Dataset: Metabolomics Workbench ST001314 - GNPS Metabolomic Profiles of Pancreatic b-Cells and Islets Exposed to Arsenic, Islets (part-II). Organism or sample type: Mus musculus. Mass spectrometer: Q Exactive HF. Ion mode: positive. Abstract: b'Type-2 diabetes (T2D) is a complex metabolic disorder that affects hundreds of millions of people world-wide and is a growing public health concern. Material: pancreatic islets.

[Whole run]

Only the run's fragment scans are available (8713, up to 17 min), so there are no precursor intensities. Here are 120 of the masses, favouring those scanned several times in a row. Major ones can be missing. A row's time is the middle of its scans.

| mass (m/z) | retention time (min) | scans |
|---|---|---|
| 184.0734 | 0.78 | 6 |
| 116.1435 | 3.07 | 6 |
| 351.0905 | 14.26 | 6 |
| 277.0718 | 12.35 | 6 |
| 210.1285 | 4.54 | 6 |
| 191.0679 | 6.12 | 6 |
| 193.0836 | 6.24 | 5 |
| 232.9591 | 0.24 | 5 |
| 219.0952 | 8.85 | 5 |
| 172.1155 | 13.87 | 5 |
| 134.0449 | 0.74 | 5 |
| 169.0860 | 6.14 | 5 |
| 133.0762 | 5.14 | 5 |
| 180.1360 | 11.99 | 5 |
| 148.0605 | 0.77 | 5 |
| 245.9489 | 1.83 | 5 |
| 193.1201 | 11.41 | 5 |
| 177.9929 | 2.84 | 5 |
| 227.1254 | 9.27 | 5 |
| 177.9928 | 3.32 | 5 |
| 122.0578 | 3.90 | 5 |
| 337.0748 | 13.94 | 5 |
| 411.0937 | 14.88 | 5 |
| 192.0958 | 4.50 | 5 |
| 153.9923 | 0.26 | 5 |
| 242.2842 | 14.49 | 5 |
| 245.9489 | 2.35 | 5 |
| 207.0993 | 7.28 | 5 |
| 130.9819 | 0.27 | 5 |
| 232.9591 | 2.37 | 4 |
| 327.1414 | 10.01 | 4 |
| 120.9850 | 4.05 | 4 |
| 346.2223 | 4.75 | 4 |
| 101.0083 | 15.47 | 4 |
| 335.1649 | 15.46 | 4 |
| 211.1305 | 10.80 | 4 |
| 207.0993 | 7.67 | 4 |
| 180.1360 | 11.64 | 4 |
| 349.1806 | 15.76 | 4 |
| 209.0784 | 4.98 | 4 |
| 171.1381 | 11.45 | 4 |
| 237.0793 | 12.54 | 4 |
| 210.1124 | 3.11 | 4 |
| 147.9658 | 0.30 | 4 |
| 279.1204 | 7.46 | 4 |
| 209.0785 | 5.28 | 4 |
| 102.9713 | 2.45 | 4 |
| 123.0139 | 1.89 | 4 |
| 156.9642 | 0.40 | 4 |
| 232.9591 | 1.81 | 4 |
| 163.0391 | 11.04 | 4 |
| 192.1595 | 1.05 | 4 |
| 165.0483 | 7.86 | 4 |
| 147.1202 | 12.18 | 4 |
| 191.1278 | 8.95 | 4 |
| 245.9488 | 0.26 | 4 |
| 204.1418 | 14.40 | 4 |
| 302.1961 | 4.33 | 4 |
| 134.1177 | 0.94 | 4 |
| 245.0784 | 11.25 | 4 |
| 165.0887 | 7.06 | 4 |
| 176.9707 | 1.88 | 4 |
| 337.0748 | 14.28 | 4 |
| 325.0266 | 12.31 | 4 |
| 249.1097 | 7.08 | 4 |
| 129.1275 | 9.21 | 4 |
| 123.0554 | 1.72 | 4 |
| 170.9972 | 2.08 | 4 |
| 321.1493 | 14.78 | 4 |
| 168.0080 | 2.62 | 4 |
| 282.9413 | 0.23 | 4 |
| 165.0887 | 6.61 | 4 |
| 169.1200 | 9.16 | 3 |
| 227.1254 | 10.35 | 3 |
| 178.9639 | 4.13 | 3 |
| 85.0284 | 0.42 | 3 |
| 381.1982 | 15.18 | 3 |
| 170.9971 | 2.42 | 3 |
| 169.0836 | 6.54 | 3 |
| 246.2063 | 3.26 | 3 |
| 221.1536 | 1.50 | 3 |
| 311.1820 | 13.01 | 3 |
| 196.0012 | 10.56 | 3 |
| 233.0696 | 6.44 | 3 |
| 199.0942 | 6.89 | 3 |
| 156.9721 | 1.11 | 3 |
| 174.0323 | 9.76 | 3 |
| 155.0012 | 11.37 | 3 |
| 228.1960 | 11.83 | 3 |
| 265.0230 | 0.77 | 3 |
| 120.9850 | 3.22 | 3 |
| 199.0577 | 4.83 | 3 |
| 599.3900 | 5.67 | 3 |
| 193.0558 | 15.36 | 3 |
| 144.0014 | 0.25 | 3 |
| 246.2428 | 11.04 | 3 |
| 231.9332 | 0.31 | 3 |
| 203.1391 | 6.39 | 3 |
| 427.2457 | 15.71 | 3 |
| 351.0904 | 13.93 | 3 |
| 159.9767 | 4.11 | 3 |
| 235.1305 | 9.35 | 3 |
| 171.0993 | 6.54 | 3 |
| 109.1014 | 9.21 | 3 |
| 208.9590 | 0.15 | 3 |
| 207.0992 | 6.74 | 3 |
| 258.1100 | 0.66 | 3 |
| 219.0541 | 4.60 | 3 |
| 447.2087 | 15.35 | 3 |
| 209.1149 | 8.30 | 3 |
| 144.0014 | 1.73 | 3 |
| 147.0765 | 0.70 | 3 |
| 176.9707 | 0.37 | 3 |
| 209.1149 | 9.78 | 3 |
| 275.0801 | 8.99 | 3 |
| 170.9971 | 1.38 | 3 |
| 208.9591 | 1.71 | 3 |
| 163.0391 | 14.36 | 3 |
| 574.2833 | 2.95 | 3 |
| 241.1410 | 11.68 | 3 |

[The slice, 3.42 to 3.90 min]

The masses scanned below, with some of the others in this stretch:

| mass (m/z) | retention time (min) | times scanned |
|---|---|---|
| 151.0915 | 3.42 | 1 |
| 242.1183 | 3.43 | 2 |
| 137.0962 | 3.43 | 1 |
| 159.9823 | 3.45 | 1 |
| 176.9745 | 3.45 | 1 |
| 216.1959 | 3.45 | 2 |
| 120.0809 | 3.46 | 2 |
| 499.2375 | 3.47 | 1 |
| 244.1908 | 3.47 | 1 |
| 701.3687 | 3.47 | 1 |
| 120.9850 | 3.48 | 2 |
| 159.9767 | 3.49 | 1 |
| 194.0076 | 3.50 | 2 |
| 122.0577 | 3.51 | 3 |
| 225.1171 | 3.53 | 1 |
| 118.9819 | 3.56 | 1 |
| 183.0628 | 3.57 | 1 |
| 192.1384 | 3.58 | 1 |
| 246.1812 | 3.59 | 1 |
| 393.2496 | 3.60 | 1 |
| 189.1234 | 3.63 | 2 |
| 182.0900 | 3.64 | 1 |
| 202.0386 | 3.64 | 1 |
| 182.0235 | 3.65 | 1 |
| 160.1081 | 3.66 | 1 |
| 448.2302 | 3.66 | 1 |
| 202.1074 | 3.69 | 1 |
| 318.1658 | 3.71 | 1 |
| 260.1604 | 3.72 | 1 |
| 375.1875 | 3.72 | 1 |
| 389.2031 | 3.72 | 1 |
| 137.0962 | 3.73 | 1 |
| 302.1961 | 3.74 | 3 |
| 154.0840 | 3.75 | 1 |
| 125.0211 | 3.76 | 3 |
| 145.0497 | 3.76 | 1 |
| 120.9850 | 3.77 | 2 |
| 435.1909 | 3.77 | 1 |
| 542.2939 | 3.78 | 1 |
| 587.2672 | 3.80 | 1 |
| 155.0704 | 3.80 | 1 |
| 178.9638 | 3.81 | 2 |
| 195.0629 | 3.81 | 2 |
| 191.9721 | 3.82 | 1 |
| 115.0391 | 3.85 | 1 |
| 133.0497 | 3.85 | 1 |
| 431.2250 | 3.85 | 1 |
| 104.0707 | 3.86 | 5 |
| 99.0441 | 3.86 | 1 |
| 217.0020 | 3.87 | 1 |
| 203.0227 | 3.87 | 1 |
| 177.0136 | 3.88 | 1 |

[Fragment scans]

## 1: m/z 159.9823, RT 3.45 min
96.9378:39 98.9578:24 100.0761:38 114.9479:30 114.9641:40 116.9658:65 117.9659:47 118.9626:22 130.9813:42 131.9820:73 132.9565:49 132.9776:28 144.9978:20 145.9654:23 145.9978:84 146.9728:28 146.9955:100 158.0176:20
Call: Reads as inorganic or metal-containing ion. Estimated probability 0.80.

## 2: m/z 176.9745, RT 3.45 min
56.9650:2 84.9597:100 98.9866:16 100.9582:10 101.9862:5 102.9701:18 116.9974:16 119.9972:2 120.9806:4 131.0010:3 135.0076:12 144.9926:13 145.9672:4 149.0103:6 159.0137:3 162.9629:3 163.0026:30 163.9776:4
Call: Reads as inorganic or metal-containing ion. Estimated probability 0.80.

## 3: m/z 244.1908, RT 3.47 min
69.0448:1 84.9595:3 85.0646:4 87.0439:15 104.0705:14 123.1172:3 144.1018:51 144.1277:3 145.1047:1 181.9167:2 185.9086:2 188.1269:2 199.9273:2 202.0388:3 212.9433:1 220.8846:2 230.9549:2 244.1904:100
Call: C13H26NO3+; most likely C13H25NO3 as [M+H]+. No structure assigned. Estimated probability 0.97. Class: Piperidines.
Chance of each structure for C13H25NO3 [M+H]+:
CC(=O)OCCN1C(C)(C)CC(O)CC1(C)C (in silico) (0.13)
CC1(C)CC(O)CC(C)(C)N1CCCC(=O)O (0.09)
other (0.78)
Fragment ions:
85.0646 C5H9O+
87.0439 C4H7O2+
104.0705 C4H10NO2+
123.1172 C9H15+
144.1018 C7H14NO2+
244.1904 C13H26NO3+ precursor

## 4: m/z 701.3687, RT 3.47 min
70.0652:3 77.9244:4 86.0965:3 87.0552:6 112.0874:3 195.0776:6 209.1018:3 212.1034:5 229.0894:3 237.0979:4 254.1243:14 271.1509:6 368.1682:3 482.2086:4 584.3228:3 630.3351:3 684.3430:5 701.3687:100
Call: C27H49N12O10+; most likely C27H48N12O10 as [M+H]+. No structure assigned. Estimated probability 0.93.
Fragment ions:
70.0652 C4H8N+
86.0965 C5H12N+
87.0552 C3H7N2O+
112.0874 C5H10N3+
209.1018 C8H17O6+
212.1034 C9H14N3O3+
237.0979 C10H13N4O3+
254.1243 C10H16N5O3+
271.1509 C10H19N6O3+
368.1682 C14H22N7O5+
584.3228 C20H44N10O10+•
630.3351 C27H42N12O6+•
684.3430 C27H46N11O10+ loss of NH3
701.3687 C27H49N12O10+ precursor

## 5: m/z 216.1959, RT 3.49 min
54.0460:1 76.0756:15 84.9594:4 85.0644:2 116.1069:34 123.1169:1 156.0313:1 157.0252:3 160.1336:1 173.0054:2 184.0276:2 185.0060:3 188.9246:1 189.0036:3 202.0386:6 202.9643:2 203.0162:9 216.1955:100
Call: C12H26NO2+; most likely C12H25NO2 as [M+H]+. No structure assigned. Estimated probability 0.99.
Chance of each structure for C12H25NO2 [M+H]+:
1-(2-methoxyethyl)-2,2,6,6-tetramethylpiperidin-4-ol, COCCN1C(C)(C)CC(O)CC1(C)C (0.17)
1-(2-hydroxypropyl)-2,2,6,6-tetramethylpiperidin-4-ol, CC(O)CN1C(C)(C)CC(O)CC1(C)C (0.13)
1-(3-hydroxypropyl)-2,2,6,6-tetramethylpiperidin-4-ol, CC1(C)CC(O)CC(C)(C)N1CCCO (in silico) (0.06)
other (0.64)
Fragment ions:
76.0756 C3H10NO+
85.0644 C5H9O+
116.1069 C6H14NO+
123.1169 C9H15+
216.1955 C12H26NO2+ precursor

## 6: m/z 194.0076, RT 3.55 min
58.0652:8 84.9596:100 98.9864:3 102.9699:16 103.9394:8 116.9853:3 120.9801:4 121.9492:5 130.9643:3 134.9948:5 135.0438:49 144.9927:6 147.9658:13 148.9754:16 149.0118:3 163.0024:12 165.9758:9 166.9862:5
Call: Reads as inorganic or metal-containing ion. Estimated probability 0.80.

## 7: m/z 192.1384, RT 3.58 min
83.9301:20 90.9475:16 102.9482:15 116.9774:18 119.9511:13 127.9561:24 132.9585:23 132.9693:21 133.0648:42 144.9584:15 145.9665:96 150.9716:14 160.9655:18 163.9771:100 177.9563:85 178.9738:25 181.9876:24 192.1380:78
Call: Precursor loses C3H9N to 133.0648. No confident formula. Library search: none.

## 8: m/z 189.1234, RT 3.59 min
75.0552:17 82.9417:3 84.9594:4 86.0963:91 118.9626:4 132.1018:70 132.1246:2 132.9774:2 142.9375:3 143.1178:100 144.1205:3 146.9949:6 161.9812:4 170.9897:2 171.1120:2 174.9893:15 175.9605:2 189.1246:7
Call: C8H17N2O3+; most likely C8H16N2O3 as [M+H]+. No structure assigned. Estimated probability 0.95. Class: Carboxylic acids and derivatives.
Chance of each structure for C8H16N2O3 [M+H]+:
Gly-Ile, CCC(C)C(NC(=O)CN)C(=O)O (0.14)
Gly-Leu, CC(C)CC(NC(=O)CN)C(=O)O (0.07)
other (0.79)
Fragment ions:
75.0552 C2H7N2O+
86.0963 C5H12N+
132.1018 C6H14NO2+ loss of C2H3NO
143.1178 C7H15N2O+ loss of CH2O2
189.1246 C8H17N2O3+ precursor

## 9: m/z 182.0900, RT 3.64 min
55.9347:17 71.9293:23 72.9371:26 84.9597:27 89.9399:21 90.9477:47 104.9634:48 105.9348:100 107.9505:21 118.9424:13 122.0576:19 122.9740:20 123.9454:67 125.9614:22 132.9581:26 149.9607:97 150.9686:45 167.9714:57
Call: Reads as inorganic or metal-containing ion. Estimated probability 0.80.

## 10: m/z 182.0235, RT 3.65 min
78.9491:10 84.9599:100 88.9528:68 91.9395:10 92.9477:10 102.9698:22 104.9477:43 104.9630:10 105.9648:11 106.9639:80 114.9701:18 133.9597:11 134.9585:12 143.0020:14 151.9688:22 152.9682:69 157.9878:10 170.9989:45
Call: Reads as inorganic or metal-containing ion. Estimated probability 0.80.

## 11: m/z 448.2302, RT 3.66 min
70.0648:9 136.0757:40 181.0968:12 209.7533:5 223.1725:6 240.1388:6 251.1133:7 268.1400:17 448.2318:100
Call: C20H30N7O5+; most likely C20H29N7O5 as [M+H]+. No structure assigned. Estimated probability 0.76.
Chance of each structure for C20H29N7O5 [M+H]+:
N=C(N)NCCCC(NC(=O)C1CCC(=O)N1)C(=O)NC(Cc1ccc(O)cc1)C(N)=O (in silico) (0.11)
other (0.89)
Fragment ions:
70.0648 C4H8N+
136.0757 C8H10NO+
181.0968 C9H13N2O2+
240.1388 C16H18NO+
251.1133 C11H15N4O3+
268.1400 C11H18N5O3+
448.2318 C20H30N7O5+ precursor

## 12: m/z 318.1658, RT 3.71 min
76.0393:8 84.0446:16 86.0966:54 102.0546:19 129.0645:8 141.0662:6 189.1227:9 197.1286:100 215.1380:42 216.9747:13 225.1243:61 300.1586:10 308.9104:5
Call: Tentatively Glu-Leu-Gly, CC(C)CC(NC(=O)C(N)CCC(=O)O)C(=O)NCC(=O)O or a related isomer (C13H23N3O6, [M+H]+). Estimated probability 0.52. Class: Polypeptides.
Chance of each structure for C13H23N3O6 [M+H]+:
Glu-Leu-Gly, CC(C)CC(NC(=O)C(N)CCC(=O)O)C(=O)NCC(=O)O (0.39)
other (0.61)
Fragment ions:
76.0393 C2H6NO2+
84.0446 C4H6NO+
86.0966 C5H12N+
102.0546 C4H8NO2+
141.0662 C6H9N2O2+
189.1227 C8H17N2O3+
197.1286 C10H17N2O2+
215.1380 C10H19N2O3+

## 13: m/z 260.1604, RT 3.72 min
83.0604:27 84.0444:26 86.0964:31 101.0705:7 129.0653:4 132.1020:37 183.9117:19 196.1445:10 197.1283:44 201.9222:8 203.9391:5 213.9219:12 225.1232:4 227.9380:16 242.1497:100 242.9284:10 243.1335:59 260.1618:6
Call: C11H22N3O4+; most likely C11H21N3O4 as [M+H]+. No structure assigned. Estimated probability 0.95. Class: Carboxylic acids and derivatives.
Chance of each structure for C11H21N3O4 [M+H]+:
Gln-Ile, CCC(C)C(NC(=O)C(N)CCC(N)=O)C(=O)O (0.10)
Gln-Leu, CC(C)CC(NC(=O)C(N)CCC(N)=O)C(=O)O (0.06)
other (0.84)
Fragment ions:
83.0604 C4H7N2+
84.0444 C4H6NO+
86.0964 C5H12N+
101.0705 C4H9N2O+
129.0653 C5H9N2O2+
132.1020 C6H14NO2+
196.1445 C10H18N3O+ loss of CH2O2 + H2O
197.1283 C10H17N2O2+ loss of CH5NO2
242.1497 C11H20N3O3+ loss of H2O
243.1335 C11H19N2O4+ loss of NH3
260.1618 C11H22N3O4+ precursor

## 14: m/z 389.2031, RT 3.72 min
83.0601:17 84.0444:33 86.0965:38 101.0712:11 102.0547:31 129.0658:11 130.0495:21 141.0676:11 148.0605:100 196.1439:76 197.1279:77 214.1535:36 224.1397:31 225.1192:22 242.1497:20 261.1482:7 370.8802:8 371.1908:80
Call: Tentatively Gln-Leu-Glu, CC(C)CC(NC(=O)C(N)CCC(N)=O)C(=O)NC(CCC(=O)O)C(=O)O or a related isomer (C16H28N4O7, [M+H]+). Estimated probability 0.52.
Chance of each structure for C16H28N4O7 [M+H]+:
Gln-Leu-Glu, CC(C)CC(NC(=O)C(N)CCC(N)=O)C(=O)NC(CCC(=O)O)C(=O)O (0.41)
Gln-Ile-Glu, CCC(C)C(NC(=O)C(N)CCC(N)=O)C(=O)NC(CCC(=O)O)C(=O)O (0.04)
other (0.55)
Fragment ions:
83.0601 C4H7N2+
84.0444 C4H6NO+
86.0965 C5H12N+
101.0712 C4H9N2O+
102.0547 C4H8NO2+
129.0658 C5H9N2O2+
130.0495 C5H8NO3+
148.0605 C5H10NO4+
196.1439 C10H18N3O+
197.1279 C10H17N2O2+
224.1397 C11H18N3O2+
225.1192 C6H17N4O5+
242.1497 C11H20N3O3+

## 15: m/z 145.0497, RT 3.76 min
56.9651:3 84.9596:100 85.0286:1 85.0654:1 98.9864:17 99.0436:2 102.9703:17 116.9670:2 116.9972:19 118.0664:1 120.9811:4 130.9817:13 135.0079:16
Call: Tentative composition C6H9O4+. Much of the strong signal is not assigned to this ion.

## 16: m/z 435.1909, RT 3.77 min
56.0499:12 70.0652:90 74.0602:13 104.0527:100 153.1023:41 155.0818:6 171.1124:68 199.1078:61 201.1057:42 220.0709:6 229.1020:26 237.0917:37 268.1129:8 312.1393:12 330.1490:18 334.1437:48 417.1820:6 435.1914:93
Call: C17H31N4O7S+; most likely C17H30N4O7S as [M+H]+. No structure assigned. Estimated probability 1.00. Class: Polypeptides.
Chance of each structure for C17H30N4O7S [M+H]+:
CSCCC(NC(=O)C1CCCN1C(=O)C(N)C(C)O)C(=O)NC(CO)C(=O)O (in silico) (0.22)
other (0.78)
Fragment ions:
56.0499 C3H6N+
70.0652 C4H8N+
74.0602 C3H8NO+
104.0527 C4H10NS+
153.1023 C8H13N2O+
155.0818 C7H11N2O2+
171.1124 C8H15N2O2+
199.1078 C9H15N2O3+
201.1057 C9H17N2OS+
220.0709 C10H10N3O3+
229.1020 C6H17N2O7+
268.1129 C8H18N3O7+
334.1437 C13H24N3O5S+
435.1914 C17H31N4O7S+ precursor

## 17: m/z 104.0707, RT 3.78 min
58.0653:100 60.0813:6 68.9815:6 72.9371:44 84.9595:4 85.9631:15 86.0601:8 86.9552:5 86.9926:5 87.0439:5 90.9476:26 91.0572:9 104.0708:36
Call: [M+H]+ of C4H9NO2; best candidate, uncertain: 2-aminobutyric acid, CCC(N)C(=O)O. Estimated probability 0.50.
Chance of each structure for C4H9NO2 [M+H]+:
2-aminobutyric acid, CCC(N)C(=O)O (0.50)
Dimethylglycine, CN(C)CC(=O)O (0.05)
other (0.45)
Fragment ions:
58.0653 C3H8N+ loss of CH2O2
60.0813 C3H10N+ loss of CO2
86.0601 C4H8NO+ loss of H2O
87.0439 C4H7O2+ loss of NH3
104.0708 C4H10NO2+ precursor

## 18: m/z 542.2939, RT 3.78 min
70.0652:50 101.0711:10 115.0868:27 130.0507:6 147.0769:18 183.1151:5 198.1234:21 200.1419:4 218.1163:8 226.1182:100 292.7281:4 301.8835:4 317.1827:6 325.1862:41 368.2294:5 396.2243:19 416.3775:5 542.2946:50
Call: No confident formula. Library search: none.

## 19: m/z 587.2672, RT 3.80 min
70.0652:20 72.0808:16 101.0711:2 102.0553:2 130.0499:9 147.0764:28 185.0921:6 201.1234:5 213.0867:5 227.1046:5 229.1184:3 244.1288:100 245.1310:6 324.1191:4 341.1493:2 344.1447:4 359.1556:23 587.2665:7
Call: C24H39N6O11+; most likely C24H38N6O11 as [M+H]+. No structure assigned. Estimated probability 0.99. Class: Polypeptides.
Chance of each structure for C24H38N6O11 [M+H]+:
CC(C)C(N)C(=O)NC(CCC(=O)O)C(=O)NC(CC(=O)O)C(=O)N1CCCC1C(=O)NC(CCC(N)=O)C(=O)O (in silico) (0.13)
other (0.87)
Fragment ions:
70.0652 C4H8N+
72.0808 C4H10N+
130.0499 C5H8NO3+
147.0764 C5H11N2O3+
185.0921 C8H13N2O3+
201.1234 C9H17N2O3+
213.0867 C9H13N2O4+
227.1046 C11H11N6+
244.1288 C10H18N3O4+
587.2665 C24H39N6O11+ precursor

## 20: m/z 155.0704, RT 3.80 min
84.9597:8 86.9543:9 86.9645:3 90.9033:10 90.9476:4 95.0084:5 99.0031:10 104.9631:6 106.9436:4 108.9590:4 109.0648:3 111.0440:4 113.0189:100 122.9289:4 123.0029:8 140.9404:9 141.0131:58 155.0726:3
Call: Ion formula C8H11O3+; adduct and structure open. May be an in-source fragment. Much of the strong signal is not assigned to this ion.

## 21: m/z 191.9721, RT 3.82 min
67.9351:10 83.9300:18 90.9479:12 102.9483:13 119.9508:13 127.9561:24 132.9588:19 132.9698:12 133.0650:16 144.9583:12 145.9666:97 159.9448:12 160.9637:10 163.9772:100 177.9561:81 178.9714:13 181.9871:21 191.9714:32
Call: Reads as inorganic or metal-containing ion. Estimated probability 0.80.

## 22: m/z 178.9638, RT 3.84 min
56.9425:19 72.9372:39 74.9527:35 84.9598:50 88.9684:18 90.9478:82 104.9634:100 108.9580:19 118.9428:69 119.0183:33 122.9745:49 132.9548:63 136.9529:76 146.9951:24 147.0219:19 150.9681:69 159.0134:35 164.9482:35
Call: Reads as inorganic or metal-containing ion. Estimated probability 0.80.

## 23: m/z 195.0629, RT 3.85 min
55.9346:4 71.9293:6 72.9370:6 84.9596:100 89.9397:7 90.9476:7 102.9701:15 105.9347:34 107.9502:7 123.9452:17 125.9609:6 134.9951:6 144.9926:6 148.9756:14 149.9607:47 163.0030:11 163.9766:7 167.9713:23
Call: Reads as inorganic or metal-containing ion. Estimated probability 0.80.

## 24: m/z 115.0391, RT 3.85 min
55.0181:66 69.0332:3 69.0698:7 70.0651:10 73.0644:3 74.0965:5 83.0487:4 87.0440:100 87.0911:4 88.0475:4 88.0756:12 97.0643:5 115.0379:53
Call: Ion formula C5H7O3+; adduct and structure open. Estimated probability 1.00.
Chance of each structure for C5H8O4 [M+H-H2O]+:
Glutaric acid, O=C(O)CCCC(=O)O (0.18)
4-Methoxy-4-oxobutanoic acid, COC(=O)CCC(=O)O (0.05)
other (0.77)
Fragment ions:
55.0181 C3H3O+ loss of C2H4O2
87.0440 C4H7O2+ loss of CO
115.0379 C5H7O3+ precursor

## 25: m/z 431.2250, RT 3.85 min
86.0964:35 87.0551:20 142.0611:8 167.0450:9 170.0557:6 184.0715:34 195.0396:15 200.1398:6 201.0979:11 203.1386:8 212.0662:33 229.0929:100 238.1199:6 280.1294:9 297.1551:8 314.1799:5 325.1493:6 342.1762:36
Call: No confident formula. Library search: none.

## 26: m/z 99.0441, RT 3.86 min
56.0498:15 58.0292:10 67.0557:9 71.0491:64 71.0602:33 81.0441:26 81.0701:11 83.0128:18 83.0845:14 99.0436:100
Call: C5H7O2+; most likely C5H6O2 as [M+H]+. No structure assigned.

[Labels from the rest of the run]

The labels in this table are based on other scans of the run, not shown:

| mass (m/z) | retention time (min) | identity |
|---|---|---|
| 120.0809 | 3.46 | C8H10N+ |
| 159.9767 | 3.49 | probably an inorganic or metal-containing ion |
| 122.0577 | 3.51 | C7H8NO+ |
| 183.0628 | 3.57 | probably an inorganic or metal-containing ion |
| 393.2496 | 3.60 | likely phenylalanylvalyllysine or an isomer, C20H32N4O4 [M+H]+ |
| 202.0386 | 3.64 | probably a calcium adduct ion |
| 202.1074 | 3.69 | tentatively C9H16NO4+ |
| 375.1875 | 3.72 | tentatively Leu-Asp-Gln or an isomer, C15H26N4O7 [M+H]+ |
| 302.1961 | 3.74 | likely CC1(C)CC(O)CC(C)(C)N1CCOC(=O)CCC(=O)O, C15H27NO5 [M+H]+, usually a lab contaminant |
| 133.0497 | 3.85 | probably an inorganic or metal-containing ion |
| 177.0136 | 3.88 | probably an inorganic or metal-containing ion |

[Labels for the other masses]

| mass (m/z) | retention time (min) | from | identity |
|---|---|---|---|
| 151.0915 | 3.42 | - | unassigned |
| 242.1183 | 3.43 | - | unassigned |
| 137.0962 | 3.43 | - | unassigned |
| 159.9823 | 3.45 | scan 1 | probably an inorganic or metal-containing ion |
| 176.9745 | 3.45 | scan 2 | probably an inorganic or metal-containing ion |
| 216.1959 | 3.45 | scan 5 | probably C12H25NO2 [M+H]+ |
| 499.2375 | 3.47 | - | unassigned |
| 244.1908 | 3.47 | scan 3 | probably C13H25NO3 [M+H]+ |
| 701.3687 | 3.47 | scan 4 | probably C27H48N12O10 [M+H]+ |
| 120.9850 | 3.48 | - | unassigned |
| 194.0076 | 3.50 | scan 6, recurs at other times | probably an inorganic or metal-containing ion (perhaps background, or a peak's tail) |
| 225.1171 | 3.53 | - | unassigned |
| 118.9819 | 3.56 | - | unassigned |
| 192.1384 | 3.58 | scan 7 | unassigned |
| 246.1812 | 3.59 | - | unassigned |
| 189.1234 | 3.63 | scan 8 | probably C8H16N2O3 [M+H]+ |
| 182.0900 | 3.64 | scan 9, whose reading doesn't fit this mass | unassigned |
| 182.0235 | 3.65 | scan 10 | probably an inorganic or metal-containing ion |
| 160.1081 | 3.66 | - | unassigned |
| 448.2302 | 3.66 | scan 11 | probably C20H29N7O5 [M+H]+ |
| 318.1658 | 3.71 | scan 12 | tentatively Glu-Leu-Gly or an isomer, C13H23N3O6 [M+H]+ |
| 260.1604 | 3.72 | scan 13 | probably C11H21N3O4 [M+H]+ |
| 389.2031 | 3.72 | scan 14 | tentatively Gln-Leu-Glu or an isomer, C16H28N4O7 [M+H]+ |
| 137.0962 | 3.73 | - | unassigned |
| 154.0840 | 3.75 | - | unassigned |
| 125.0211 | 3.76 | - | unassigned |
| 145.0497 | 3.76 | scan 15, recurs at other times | tentatively C6H9O4+ (the spectrum may be mixed) (perhaps background, or a peak's tail) |
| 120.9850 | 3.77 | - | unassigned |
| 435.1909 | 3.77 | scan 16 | probably C17H30N4O7S [M+H]+ |
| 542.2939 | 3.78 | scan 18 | unassigned |
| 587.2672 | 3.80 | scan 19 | probably C24H38N6O11 [M+H]+ |
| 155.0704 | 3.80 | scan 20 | probably C8H11O3+ (the spectrum may be mixed) |
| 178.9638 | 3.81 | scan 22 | probably an inorganic or metal-containing ion |
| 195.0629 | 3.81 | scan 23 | probably an inorganic or metal-containing ion |
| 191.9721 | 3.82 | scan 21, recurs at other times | probably an inorganic or metal-containing ion (perhaps background, or a peak's tail) |
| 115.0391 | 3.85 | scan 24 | C5H7O3+ |
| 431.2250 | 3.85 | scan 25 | unassigned |
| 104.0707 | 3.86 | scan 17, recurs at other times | tentatively 2-aminobutyric acid, C4H9NO2 [M+H]+ (perhaps background, or a peak's tail) |
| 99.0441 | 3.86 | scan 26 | probably C5H6O2 [M+H]+ |
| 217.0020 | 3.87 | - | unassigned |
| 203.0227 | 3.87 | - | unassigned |